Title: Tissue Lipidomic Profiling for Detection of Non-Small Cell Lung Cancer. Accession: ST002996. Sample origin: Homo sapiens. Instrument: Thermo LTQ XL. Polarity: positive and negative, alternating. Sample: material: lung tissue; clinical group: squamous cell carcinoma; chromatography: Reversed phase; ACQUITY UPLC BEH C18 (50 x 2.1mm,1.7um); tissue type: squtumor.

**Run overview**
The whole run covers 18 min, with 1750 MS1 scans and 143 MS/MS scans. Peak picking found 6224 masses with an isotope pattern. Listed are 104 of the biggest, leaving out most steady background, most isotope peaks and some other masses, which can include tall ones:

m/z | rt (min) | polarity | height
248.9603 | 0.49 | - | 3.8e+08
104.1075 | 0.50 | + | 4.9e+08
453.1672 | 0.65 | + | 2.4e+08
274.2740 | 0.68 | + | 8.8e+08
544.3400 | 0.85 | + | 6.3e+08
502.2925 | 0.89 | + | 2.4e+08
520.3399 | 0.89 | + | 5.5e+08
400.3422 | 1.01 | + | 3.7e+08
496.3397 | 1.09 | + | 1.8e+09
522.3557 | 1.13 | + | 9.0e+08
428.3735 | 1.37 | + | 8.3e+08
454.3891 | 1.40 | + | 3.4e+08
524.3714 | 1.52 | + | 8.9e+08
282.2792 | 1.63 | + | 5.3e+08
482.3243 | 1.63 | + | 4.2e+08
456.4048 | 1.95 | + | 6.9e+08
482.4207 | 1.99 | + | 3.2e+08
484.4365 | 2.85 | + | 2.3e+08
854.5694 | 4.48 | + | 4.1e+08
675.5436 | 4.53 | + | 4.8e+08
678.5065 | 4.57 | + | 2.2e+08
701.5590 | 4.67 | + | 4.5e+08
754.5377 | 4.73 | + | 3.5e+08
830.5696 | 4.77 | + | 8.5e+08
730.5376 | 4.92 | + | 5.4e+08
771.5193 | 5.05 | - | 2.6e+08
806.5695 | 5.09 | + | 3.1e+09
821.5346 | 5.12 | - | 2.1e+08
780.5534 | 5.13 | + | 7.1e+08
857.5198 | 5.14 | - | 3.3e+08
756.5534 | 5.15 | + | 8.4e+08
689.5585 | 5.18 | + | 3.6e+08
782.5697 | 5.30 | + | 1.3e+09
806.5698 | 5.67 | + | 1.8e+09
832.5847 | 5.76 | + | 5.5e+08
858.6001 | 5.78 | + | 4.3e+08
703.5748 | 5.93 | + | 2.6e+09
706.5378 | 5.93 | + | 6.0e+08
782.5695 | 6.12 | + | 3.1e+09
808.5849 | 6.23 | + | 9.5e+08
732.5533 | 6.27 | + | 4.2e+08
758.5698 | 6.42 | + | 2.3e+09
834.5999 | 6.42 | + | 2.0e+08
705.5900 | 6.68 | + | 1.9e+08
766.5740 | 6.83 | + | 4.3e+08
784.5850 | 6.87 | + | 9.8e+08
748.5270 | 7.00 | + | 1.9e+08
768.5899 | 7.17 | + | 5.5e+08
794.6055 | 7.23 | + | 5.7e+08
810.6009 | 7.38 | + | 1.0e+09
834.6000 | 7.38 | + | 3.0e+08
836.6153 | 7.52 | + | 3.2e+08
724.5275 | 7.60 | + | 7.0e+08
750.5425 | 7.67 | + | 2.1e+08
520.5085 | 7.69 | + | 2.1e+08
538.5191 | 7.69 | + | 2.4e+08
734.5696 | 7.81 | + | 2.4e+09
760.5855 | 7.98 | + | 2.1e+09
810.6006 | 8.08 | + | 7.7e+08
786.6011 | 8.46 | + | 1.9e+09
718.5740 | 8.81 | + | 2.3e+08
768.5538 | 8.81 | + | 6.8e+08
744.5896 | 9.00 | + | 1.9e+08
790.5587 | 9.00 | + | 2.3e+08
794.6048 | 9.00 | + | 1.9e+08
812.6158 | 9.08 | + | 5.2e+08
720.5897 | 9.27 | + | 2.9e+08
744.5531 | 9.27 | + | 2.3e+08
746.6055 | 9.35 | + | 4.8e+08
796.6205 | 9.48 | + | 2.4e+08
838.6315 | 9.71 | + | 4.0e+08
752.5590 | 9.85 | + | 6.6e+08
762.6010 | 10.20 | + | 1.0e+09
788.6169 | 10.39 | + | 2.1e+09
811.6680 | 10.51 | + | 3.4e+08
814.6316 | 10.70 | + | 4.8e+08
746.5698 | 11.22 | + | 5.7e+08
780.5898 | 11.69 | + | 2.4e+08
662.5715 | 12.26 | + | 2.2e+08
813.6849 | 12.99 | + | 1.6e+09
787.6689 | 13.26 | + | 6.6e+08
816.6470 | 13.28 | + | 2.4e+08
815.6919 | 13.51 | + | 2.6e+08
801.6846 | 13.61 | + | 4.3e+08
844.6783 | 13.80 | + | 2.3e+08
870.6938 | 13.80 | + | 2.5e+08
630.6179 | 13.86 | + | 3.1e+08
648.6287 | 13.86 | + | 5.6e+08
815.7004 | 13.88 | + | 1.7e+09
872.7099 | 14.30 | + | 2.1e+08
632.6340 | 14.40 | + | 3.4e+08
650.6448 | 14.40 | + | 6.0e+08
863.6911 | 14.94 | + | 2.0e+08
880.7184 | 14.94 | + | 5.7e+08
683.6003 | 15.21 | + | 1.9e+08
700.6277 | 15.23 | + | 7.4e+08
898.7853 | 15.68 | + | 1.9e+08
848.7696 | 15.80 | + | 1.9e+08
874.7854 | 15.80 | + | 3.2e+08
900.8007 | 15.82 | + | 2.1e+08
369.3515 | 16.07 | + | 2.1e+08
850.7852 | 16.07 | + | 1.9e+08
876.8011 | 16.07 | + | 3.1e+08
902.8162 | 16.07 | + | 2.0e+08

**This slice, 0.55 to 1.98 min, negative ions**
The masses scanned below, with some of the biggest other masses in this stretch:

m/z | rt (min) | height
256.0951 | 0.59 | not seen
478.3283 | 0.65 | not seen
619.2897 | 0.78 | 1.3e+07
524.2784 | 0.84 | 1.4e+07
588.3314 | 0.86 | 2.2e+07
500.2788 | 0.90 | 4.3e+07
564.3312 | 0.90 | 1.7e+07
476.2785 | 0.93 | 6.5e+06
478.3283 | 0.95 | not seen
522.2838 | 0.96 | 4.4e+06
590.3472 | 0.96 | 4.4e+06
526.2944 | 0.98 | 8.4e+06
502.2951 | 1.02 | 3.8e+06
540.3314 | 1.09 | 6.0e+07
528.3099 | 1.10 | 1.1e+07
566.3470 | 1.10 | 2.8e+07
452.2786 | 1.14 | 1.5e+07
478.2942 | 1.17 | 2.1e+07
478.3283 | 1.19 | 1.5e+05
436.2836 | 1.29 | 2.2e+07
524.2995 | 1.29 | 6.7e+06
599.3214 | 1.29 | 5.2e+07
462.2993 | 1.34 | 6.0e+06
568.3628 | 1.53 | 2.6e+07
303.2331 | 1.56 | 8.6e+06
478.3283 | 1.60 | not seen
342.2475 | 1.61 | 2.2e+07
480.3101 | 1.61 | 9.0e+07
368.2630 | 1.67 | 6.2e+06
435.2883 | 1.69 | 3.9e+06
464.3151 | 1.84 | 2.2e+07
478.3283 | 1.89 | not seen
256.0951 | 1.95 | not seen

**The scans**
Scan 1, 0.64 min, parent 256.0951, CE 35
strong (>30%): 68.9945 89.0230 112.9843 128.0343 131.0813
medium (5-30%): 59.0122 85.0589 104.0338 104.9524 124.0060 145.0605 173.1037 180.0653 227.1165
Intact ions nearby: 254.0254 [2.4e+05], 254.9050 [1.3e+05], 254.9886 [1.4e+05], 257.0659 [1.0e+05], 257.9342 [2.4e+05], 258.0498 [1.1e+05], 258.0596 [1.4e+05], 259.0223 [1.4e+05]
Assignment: Unknown.

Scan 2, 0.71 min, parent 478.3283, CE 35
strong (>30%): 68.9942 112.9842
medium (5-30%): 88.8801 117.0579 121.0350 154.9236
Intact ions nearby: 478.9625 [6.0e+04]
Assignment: Ion formula probably C26H44N3O5-. This scan alone may not settle the call. Much of the strong signal is not assigned to this ion.

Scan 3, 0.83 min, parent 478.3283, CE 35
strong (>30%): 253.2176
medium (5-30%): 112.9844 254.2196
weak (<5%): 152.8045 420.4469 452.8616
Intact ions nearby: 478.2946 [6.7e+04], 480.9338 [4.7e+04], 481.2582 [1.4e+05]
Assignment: Ion formula probably C26H44N3O5-.
Peak assignments: 253.2176 C16H29O2-

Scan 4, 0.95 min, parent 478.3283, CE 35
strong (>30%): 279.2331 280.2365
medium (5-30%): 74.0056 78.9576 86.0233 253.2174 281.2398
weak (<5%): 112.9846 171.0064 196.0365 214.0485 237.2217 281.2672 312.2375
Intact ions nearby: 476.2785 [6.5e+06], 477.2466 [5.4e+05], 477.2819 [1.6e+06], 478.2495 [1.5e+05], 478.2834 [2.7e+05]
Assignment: Ion formula probably C24H49NO6P-. This scan alone may not settle the call.

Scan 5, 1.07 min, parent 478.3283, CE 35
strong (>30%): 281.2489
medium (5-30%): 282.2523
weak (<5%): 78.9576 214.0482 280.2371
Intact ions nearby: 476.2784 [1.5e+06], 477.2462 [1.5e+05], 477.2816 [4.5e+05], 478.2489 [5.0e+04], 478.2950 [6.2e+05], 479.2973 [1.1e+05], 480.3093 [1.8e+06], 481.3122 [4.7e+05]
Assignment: Likely the lipid LPE O-19:1 (C24H50NO6P, [M-H]-).
Peak assignments: 281.2489 C18H33O2-

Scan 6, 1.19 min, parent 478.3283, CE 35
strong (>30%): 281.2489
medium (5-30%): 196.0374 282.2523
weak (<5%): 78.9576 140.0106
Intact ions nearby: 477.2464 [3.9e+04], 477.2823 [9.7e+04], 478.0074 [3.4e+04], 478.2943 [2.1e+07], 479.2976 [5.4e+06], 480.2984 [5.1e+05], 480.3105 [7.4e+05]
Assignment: Likely the lipid LPE O-19:1 (C24H50NO6P, [M-H]-). The spectrum may be mixed.
Peak assignments: 196.0374 C5H11NO5P- | 281.2489 C18H33O2-

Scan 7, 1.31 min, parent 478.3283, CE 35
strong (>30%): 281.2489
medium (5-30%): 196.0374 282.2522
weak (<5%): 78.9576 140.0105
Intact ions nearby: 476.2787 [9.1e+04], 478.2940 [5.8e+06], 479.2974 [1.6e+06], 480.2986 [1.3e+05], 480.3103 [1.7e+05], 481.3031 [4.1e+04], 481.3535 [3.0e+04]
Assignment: Likely the lipid LPE O-19:1 (C24H50NO6P, [M-H]-).
Peak assignments: 196.0374 C5H11NO5P- | 281.2489 C18H33O2-

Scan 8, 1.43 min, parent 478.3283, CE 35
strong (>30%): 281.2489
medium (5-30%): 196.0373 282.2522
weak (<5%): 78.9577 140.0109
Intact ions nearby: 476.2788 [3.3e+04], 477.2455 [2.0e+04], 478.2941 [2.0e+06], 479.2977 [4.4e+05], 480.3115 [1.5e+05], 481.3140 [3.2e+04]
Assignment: Likely the lipid LPE O-19:1 (C24H50NO6P, [M-H]-).
Peak assignments: 196.0373 C5H11NO5P- | 281.2489 C18H33O2-

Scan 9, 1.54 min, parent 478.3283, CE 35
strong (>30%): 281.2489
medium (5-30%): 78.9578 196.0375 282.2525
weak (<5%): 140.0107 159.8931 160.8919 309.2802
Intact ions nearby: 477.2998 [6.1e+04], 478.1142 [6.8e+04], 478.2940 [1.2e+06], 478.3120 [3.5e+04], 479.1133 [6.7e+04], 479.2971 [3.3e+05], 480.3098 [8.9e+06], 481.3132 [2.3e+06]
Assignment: Likely the lipid LPE O-19:1 (C24H50NO6P, [M-H]-).
Peak assignments: 196.0375 C5H11NO5P- | 281.2489 C18H33O2-

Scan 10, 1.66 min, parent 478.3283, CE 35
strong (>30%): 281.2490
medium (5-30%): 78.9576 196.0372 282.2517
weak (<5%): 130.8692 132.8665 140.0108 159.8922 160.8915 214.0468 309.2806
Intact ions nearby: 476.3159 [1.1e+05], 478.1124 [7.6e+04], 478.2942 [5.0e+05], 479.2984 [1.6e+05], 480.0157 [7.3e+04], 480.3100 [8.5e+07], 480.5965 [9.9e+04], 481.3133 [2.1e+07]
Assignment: Likely the lipid LPE O-19:1 (C24H50NO6P, [M-H]-).
Peak assignments: 140.0108 C2H7NO4P- | 196.0372 C5H11NO5P- | 281.2490 C18H33O2-

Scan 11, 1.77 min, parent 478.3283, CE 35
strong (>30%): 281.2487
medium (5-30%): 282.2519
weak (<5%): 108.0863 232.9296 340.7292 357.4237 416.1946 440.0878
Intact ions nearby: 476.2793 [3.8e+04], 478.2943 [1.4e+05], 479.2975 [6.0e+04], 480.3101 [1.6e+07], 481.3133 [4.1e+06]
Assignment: Likely the lipid LPE O-19:1 (C24H50NO6P, [M-H]-). This scan alone may not settle the call.
Peak assignments: 281.2487 C18H33O2-

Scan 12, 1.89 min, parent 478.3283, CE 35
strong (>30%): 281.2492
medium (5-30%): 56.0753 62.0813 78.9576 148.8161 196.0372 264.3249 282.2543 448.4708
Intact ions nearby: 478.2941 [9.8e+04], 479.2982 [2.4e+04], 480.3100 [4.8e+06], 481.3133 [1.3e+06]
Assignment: Tentative formulas, best first: C26H44N3O5- 0.20.

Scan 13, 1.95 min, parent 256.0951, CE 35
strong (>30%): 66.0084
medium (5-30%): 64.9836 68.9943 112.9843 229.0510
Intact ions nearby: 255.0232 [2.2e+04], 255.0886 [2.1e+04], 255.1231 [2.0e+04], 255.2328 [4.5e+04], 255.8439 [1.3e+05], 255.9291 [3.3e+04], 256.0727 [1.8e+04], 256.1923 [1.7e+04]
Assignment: Ion formula probably C8H19NO6P-. Much of the strong signal is not assigned to this ion.

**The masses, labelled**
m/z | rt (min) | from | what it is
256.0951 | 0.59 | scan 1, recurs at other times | no label (perhaps background, or a peak's tail)
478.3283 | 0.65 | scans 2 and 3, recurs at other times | tentatively C26H44N3O5- (the spectrum may be mixed) (not in the survey scan, so doubtful) (perhaps background, or a peak's tail)
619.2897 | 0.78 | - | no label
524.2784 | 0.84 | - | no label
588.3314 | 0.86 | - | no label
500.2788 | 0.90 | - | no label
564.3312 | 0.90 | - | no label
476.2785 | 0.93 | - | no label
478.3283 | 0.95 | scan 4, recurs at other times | tentatively C24H49NO6P- (not in the survey scan, so doubtful) (perhaps background, or a peak's tail)
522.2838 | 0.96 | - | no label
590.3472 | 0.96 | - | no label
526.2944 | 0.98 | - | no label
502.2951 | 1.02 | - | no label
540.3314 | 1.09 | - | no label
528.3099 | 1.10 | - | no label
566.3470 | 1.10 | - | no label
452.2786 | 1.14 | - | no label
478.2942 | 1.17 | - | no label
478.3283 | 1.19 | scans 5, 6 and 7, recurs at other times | likely LPE O-19:1, C24H50NO6P [M-H]- (perhaps background, or a peak's tail)
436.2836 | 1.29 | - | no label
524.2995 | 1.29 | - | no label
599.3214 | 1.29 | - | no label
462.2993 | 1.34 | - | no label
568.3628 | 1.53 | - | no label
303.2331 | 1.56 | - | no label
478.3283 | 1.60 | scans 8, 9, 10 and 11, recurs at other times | likely LPE O-19:1, C24H50NO6P [M-H]- (not in the survey scan, so doubtful) (perhaps background, or a peak's tail)
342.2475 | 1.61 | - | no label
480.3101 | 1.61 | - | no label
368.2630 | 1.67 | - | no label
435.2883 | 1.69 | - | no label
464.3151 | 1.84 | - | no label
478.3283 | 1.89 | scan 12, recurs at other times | no label (perhaps background, or a peak's tail)
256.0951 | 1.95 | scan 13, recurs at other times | tentatively C8H19NO6P- (the spectrum may be mixed) (not in the survey scan, so doubtful) (perhaps background, or a peak's tail)